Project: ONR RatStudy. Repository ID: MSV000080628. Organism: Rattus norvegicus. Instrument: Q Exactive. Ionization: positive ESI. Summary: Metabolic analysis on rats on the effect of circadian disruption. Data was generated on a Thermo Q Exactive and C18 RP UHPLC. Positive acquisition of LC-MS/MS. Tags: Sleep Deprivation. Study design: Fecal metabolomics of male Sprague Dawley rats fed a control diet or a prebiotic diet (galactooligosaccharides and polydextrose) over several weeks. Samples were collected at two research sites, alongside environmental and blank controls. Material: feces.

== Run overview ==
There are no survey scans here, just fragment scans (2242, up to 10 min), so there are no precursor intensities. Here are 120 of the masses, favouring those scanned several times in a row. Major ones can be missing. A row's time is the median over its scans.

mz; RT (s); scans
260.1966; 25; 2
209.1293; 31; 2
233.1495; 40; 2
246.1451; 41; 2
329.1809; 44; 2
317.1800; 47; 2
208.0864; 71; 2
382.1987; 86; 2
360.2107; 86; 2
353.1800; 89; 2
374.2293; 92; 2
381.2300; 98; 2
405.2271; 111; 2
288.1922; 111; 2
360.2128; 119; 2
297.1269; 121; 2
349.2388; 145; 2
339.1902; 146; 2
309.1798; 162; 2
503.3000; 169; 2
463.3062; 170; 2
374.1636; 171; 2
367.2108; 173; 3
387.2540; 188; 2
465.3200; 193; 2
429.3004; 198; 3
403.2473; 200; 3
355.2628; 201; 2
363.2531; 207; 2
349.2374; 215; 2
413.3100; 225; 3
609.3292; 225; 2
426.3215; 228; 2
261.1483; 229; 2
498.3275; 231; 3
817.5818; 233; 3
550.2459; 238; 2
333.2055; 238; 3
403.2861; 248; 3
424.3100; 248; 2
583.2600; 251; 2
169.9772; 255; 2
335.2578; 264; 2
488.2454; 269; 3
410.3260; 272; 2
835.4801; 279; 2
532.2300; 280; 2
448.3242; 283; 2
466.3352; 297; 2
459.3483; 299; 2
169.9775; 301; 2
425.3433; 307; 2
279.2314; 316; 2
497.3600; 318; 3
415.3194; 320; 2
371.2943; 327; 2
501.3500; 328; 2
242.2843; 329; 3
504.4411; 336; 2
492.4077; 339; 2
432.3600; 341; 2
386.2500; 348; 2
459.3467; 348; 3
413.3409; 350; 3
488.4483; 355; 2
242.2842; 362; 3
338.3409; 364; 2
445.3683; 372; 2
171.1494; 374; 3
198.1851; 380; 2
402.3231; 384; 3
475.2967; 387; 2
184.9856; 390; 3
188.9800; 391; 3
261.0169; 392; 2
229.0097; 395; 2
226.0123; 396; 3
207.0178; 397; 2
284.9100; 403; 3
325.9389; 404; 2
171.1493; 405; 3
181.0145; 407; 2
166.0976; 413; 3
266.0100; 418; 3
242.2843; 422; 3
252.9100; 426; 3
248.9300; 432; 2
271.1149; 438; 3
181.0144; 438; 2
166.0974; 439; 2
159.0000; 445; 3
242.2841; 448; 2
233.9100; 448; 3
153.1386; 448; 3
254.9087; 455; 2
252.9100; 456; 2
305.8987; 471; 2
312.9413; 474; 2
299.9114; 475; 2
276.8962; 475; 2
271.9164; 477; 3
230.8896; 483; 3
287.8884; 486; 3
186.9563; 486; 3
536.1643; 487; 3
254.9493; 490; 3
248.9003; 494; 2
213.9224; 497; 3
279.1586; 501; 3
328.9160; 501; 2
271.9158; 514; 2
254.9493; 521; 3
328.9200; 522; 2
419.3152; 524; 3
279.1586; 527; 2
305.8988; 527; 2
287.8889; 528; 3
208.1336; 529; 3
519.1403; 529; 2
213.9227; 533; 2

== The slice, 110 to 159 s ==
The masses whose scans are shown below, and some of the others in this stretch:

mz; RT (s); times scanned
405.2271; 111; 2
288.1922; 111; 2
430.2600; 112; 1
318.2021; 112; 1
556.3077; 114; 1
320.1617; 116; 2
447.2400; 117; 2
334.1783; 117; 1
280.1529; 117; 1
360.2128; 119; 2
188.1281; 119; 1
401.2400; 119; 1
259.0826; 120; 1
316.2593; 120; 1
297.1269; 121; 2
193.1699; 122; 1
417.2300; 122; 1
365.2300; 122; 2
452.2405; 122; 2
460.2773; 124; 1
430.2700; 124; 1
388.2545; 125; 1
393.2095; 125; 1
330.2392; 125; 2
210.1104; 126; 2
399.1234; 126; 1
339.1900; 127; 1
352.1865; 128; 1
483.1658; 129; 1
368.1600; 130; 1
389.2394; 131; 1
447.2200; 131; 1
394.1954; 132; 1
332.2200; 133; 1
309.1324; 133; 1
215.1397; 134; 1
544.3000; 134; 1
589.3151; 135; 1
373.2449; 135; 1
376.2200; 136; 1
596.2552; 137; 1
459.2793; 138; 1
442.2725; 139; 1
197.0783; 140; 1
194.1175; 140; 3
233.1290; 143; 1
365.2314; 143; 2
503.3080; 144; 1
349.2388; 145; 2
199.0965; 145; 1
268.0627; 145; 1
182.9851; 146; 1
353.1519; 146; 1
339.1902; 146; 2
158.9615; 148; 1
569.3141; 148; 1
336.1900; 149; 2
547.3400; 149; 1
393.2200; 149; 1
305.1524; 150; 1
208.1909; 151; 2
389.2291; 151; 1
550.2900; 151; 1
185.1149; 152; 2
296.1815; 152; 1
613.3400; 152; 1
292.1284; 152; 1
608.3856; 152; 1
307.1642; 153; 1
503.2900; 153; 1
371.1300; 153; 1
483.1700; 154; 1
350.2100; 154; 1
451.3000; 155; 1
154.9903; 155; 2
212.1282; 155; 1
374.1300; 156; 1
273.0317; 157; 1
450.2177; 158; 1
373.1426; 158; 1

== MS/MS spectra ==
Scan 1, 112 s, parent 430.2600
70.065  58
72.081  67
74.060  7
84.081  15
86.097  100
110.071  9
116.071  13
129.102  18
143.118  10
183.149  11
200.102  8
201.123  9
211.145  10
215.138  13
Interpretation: Small ions: 116.071 C5H10NO2+, 86.097 C5H12N+, 84.081 C5H10N+, 74.060 C3H8NO+, 72.081 C4H10N+, 70.065 C4H8N+. Formula: undetermined. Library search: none.

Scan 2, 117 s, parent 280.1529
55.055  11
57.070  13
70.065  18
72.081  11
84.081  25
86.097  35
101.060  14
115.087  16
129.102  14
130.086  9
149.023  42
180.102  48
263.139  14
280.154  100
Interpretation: Small ions: 115.087 C5H11N2O+, 86.097 C5H12N+, 84.081 C5H10N+, 72.081 C4H10N+, 70.065 C4H8N+, 57.070 C4H9+, 55.055 C4H7+. Formula candidates: C15H22NO4+, score 0.13. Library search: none.

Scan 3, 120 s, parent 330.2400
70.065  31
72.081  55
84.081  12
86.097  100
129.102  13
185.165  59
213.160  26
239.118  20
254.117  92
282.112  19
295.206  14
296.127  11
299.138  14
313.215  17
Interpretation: Ion C16H32N3O4+, likely [M+H]+ of C16H31N3O4; structure open. Confidence 0.95.
Annotated peaks:
m/z 213.160 C11H21N2O2+
m/z 185.165 C10H21N2O+
m/z 129.102 C6H13N2O+
m/z 86.097 C5H12N+
m/z 84.081 C5H10N+
m/z 72.081 C4H10N+
m/z 70.065 C4H8N+

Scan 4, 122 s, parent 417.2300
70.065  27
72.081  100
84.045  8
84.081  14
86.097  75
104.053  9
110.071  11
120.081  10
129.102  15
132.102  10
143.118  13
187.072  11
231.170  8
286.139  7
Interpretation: Small ions: 120.081 C8H10N+, 86.097 C5H12N+, 84.081 C5H10N+, 84.045 C4H6NO+, 72.081 C4H10N+, 70.065 C4H8N+. Formula: undetermined. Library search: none.

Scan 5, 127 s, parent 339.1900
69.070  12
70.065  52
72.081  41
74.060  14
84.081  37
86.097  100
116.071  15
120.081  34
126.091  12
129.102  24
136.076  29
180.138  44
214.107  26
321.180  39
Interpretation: Ion formula probably C17H27N2O5+. Confidence 0.78.
Annotated peaks:
m/z 321.180 C17H25N2O4+
m/z 214.107 C10H16NO4+
m/z 180.138 C11H18NO+
m/z 136.076 C8H10NO+
m/z 129.102 C6H13N2O+
m/z 126.091 C7H12NO+
m/z 120.081 C8H10N+
m/z 116.071 C5H10NO2+
m/z 86.097 C5H12N+
m/z 84.081 C5H10N+
m/z 74.060 C3H8NO+
m/z 72.081 C4H10N+
m/z 70.065 C4H8N+
m/z 69.070 C5H9+

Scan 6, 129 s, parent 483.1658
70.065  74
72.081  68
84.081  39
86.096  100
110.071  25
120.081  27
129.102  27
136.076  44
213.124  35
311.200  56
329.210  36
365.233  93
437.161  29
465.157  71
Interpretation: Losses from the precursor: H2O to 465.157, CH2O2 to 437.161. Small ions: 120.081 C8H10N+, 86.096 C5H12N+, 84.081 C5H10N+, 72.081 C4H10N+, 70.065 C4H8N+. Formula: undetermined. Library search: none.

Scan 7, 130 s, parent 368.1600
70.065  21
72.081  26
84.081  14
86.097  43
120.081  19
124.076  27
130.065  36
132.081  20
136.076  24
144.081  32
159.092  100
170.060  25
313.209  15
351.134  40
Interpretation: [M+H]+ of C20H21N3O4; probably Tryptophyltyrosine, NC(Cc1c[nH]c2ccccc12)C(=O)NC(Cc1ccc(O)cc1)C(=O)O or a near isomer. Confidence 0.71. Class: Carboxylic acids and derivatives.
Annotated peaks:
m/z 351.134 C20H19N2O4+
m/z 170.060 C11H8NO+
m/z 159.092 C10H11N2+
m/z 144.081 C10H10N+
m/z 136.076 C8H10NO+
m/z 132.081 C9H10N+
m/z 130.065 C9H8N+
m/z 124.076 C7H10NO+
m/z 120.081 C8H10N+
m/z 86.097 C5H12N+
m/z 84.081 C5H10N+
m/z 72.081 C4H10N+
m/z 70.065 C4H8N+

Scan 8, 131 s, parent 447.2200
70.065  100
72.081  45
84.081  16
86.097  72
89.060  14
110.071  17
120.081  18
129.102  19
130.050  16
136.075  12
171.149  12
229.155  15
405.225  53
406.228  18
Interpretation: Small ions: 130.050 C5H8NO3+, 120.081 C8H10N+, 89.060 C4H9O2+, 86.097 C5H12N+, 84.081 C5H10N+, 72.081 C4H10N+, 70.065 C4H8N+. Formula: undetermined. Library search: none.

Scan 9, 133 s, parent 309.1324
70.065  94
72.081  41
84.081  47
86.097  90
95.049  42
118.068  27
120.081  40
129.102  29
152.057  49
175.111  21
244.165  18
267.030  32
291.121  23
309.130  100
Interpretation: Losses from the precursor: H2O to 291.121. Small ions: 120.081 C8H10N+, 86.097 C5H12N+, 84.081 C5H10N+, 72.081 C4H10N+, 70.065 C4H8N+. Formula: undetermined. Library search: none.

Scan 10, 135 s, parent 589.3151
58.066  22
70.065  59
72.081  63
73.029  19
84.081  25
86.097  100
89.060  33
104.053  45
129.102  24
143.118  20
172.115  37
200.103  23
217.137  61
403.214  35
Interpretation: Small ions: 89.060 C4H9O2+, 86.097 C5H12N+, 84.081 C5H10N+, 73.029 C3H5O2+, 72.081 C4H10N+, 70.065 C4H8N+, 58.066 C3H8N+. Formula: undetermined. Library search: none.

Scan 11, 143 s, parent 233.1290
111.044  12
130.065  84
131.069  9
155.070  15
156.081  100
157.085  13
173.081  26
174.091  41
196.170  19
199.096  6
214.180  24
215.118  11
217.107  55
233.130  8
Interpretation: Ion formula probably C13H17N2O2+. Confidence 0.62.
Chance of each structure for C13H16N2O2 [M+H]+:
N-acetyl-l-tryptophanol, CC(=O)NC(CO)Cc1c[nH]c2ccccc12 0.26
other 0.74
Annotated peaks:
m/z 233.130 C13H17N2O2+ precursor
m/z 215.118 C13H15N2O+
m/z 174.091 C11H12NO+
m/z 156.081 C11H10N+
m/z 130.065 C9H8N+
m/z 111.044 C6H7O2+

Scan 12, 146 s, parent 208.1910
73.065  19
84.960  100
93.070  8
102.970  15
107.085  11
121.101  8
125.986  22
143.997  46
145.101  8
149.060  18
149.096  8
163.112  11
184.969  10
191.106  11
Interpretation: Ion formula probably C10H26NO3+. This spectrum alone may not be enough to confirm it. Some main peaks are unassigned, so the spectrum may be mixed.

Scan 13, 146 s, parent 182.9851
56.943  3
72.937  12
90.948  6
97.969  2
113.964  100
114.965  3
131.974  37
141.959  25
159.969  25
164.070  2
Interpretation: Reads as inorganic or metal-containing ion. Confidence 0.80.

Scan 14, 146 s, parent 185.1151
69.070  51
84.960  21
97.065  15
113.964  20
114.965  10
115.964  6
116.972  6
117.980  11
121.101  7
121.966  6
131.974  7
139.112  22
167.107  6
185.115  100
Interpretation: Reads as inorganic or metal-containing ion. A better scan would help confirm this. Confidence 0.78.

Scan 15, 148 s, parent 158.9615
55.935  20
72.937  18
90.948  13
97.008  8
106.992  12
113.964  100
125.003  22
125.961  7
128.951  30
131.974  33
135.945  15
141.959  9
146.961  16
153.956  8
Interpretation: Reads as salt cluster ion. Confidence 0.80.

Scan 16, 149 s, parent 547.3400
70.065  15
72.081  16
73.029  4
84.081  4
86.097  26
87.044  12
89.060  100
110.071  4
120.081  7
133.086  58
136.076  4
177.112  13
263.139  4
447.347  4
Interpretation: Small ions: 120.081 C8H10N+, 89.060 C4H9O2+, 87.044 C4H7O2+, 86.097 C5H12N+, 72.081 C4H10N+, 70.065 C4H8N+. Formula candidates: C30H47N2O7+, score 0.10. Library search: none.

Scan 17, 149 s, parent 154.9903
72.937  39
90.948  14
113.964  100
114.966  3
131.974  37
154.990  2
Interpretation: Reads as inorganic or metal-containing ion. Confidence 0.80.

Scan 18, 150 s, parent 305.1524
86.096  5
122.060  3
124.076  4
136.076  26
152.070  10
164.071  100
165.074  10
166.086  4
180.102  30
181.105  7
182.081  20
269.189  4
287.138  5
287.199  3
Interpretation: Formula candidates: C13H25N2O4S+, score 0.71. The first would be C13H24N2O4S as [M+H]+. If C13H25N2O4S+: assigned ions: 182.081 C9H12NO3+, 180.102 C10H14NO2+, 164.071 C9H10NO2+, 152.070 C8H10NO2+, 136.076 C8H10NO+, 86.096 C5H12N+. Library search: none.

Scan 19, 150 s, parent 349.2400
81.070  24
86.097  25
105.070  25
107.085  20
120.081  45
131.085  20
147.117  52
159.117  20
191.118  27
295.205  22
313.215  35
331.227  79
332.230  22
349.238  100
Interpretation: Small ions: 159.117 C12H15+, 147.117 C11H15+, 131.085 C10H11+, 120.081 C8H10N+, 107.085 C8H11+, 105.070 C8H9+, 86.097 C5H12N+, 81.070 C6H9+. Formula: undetermined. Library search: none.

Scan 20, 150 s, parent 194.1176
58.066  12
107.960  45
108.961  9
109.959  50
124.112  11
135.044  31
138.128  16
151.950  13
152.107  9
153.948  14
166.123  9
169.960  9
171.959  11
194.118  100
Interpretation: Ion C11H16NO2+, likely [M+H]+ of C11H15NO2; structure open.

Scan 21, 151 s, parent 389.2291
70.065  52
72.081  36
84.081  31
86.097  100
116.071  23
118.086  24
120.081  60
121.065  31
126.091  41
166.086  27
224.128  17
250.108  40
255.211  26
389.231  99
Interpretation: Small ions: 120.081 C8H10N+, 118.086 C5H12NO2+, 116.071 C5H10NO2+, 86.097 C5H12N+, 84.081 C5H10N+, 72.081 C4H10N+, 70.065 C4H8N+. Formula: undetermined. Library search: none.

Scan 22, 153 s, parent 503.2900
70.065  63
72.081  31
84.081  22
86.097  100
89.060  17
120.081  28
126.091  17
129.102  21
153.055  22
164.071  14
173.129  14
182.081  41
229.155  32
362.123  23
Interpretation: Small ions: 120.081 C8H10N+, 89.060 C4H9O2+, 86.097 C5H12N+, 84.081 C5H10N+, 72.081 C4H10N+, 70.065 C4H8N+. Formula: undetermined. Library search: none.

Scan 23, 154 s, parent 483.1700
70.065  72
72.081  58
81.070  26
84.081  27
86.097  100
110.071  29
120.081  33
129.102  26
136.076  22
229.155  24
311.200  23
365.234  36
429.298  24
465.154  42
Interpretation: Small ions: 120.081 C8H10N+, 86.097 C5H12N+, 84.081 C5H10N+, 81.070 C6H9+, 72.081 C4H10N+, 70.065 C4H8N+. Formula: undetermined. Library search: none.

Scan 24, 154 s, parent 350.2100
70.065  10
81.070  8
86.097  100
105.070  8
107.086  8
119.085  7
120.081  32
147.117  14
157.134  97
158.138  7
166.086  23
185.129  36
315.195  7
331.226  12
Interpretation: Ion C18H28N3O4+, likely [M+H]+ of C18H27N3O4; structure open. Confidence 0.96. Class: Polypeptides.
Chance of each structure for C18H27N3O4 [M+H]+:
Ala-Ile-Phe, CCC(C)C(NC(=O)C(C)N)C(=O)NC(Cc1ccccc1)C(=O)O 0.08
Leu-Ala-Phe, CC(C)CC(N)C(=O)NC(C)C(=O)NC(Cc1ccccc1)C(=O)O 0.05
other 0.87
Annotated peaks:
m/z 185.129 C9H17N2O2+
m/z 166.086 C9H12NO2+
m/z 157.134 C8H17N2O+
m/z 147.117 C11H15+
m/z 120.081 C8H10N+
m/z 119.085 C9H11+
m/z 107.086 C8H11+
m/z 105.070 C8H9+
m/z 86.097 C5H12N+
m/z 81.070 C6H9+
m/z 70.065 C4H8N+

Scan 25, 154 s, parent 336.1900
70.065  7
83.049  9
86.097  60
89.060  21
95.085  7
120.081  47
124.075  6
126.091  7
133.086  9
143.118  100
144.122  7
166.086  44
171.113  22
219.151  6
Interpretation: Tentatively Gly-Leu-Phe, CC(C)CC(NC(=O)CN)C(=O)NC(Cc1ccccc1)C(=O)O or a related isomer (C17H25N3O4, [M+H]+). Confidence 0.51.
Chance of each structure for C17H25N3O4 [M+H]+:
Gly-Leu-Phe, CC(C)CC(NC(=O)CN)C(=O)NC(Cc1ccccc1)C(=O)O 0.12
Gly-Ile-Phe, CCC(C)C(NC(=O)CN)C(=O)NC(Cc1ccccc1)C(=O)O 0.04
other 0.84
Annotated peaks:
m/z 171.113 C8H15N2O2+
m/z 166.086 C9H12NO2+
m/z 143.118 C7H15N2O+
m/z 126.091 C7H12NO+
m/z 124.075 C7H10NO+
m/z 120.081 C8H10N+
m/z 95.085 C7H11+
m/z 86.097 C5H12N+
m/z 83.049 C5H7O+
m/z 70.065 C4H8N+

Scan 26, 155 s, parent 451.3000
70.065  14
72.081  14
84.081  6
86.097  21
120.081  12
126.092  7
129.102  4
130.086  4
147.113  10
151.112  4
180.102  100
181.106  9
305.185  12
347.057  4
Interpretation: Small ions: 147.113 C6H15N2O2+, 120.081 C8H10N+, 86.097 C5H12N+, 84.081 C5H10N+, 72.081 C4H10N+, 70.065 C4H8N+. Formula candidates: C21H43N2O8+, score 0.09. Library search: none.

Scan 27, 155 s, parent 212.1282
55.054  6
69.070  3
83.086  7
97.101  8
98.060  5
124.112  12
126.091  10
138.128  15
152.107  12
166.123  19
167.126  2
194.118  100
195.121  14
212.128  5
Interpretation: Composition C11H18NO3+; not identified further. Confidence 1.00.
Annotated peaks:
m/z 212.128 C11H18NO3+ precursor
m/z 194.118 C11H16NO2+
m/z 166.123 C10H16NO+
m/z 152.107 C9H14NO+
m/z 138.128 C9H16N+
m/z 126.091 C7H12NO+
m/z 124.112 C8H14N+
m/z 98.060 C5H8NO+
m/z 97.101 C7H13+
m/z 83.086 C6H11+
m/z 55.054 C4H7+

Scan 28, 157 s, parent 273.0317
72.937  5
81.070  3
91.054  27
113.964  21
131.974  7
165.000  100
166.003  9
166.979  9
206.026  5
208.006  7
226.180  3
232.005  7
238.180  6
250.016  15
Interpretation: Probably not a sample metabolite as such: iron adduct ion, FeC12H13N2O2+. Confidence 0.80.

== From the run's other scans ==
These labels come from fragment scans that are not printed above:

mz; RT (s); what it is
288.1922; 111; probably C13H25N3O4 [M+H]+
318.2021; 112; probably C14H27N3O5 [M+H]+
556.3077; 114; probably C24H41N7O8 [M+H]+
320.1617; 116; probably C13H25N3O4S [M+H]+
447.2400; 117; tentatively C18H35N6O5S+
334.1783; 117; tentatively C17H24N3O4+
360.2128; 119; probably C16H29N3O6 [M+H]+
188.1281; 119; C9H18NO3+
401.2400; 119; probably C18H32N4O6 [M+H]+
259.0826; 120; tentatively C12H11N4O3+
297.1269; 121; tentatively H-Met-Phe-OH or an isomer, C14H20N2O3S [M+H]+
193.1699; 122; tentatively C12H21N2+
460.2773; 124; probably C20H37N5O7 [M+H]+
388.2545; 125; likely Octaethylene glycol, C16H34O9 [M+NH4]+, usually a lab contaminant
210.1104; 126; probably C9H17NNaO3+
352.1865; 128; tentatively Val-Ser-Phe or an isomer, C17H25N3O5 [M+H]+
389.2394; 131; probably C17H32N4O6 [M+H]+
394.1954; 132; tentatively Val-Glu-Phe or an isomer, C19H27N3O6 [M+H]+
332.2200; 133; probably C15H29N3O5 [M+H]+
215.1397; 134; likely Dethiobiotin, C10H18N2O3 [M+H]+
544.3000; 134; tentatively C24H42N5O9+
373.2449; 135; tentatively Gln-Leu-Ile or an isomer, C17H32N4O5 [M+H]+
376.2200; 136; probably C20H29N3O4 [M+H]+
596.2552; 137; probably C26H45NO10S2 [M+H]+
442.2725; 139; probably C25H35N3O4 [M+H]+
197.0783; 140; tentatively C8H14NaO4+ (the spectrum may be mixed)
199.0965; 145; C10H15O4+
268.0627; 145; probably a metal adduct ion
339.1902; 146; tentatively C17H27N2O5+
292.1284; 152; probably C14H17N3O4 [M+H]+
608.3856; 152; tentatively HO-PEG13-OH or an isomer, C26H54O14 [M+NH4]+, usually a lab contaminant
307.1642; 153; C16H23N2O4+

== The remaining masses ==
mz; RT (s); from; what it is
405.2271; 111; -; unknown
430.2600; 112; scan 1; unknown
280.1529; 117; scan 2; unknown
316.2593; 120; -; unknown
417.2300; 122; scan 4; unknown
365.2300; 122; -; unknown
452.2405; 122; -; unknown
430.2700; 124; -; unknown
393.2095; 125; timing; probably [M+Na]+ of the molecule that gives 388.2545 (likely Octaethylene glycol), usually a lab contaminant
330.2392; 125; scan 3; probably C16H31N3O4 [M+H]+
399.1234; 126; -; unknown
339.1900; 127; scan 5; tentatively C17H27N2O5+
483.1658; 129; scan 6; unknown
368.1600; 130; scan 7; likely Tryptophyltyrosine or an isomer, C20H21N3O4 [M+H]+
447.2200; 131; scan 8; unknown
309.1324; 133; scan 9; unknown
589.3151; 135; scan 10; unknown
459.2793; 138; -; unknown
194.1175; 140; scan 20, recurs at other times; probably C11H15NO2 [M+H]+ (perhaps background, or a peak's tail)
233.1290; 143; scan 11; tentatively C13H17N2O2+
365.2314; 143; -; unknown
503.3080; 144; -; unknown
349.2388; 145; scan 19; unknown
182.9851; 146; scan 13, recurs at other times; probably an inorganic or metal-containing ion (perhaps background, or a peak's tail)
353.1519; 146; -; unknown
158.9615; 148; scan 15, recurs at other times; probably a salt cluster ion (perhaps background, or a peak's tail)
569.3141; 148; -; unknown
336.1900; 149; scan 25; tentatively Gly-Leu-Phe or an isomer, C17H25N3O4 [M+H]+
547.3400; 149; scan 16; unknown
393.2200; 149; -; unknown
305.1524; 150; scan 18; unknown
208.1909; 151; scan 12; tentatively C10H26NO3+ (the spectrum may be mixed)
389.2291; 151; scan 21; unknown
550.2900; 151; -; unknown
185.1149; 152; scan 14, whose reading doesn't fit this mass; unknown
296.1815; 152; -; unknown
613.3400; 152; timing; probably [M+Na]+ of the molecule that gives 608.3856 (tentatively HO-PEG13-OH or an isomer), usually a lab contaminant
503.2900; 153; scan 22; unknown
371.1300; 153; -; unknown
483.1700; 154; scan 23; unknown
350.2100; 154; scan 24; probably C18H27N3O4 [M+H]+
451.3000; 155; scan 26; unknown
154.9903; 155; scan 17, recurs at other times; probably an inorganic or metal-containing ion (perhaps background, or a peak's tail)
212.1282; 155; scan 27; C11H18NO3+
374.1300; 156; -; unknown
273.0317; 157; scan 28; probably an iron adduct ion
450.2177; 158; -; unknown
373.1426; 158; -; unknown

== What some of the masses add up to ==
- At 125 s, 2 masses probably come from one molecule, likely Octaethylene glycol (C16H34O9), usually a lab contaminant: 388.2545 [M+NH4]+ and 393.2095 [M+Na]+.
- At 152 s, 2 masses probably come from one molecule, tentatively HO-PEG13-OH or an isomer (C26H54O14), usually a lab contaminant: 608.3856 [M+NH4]+ and 613.3400 [M+Na]+.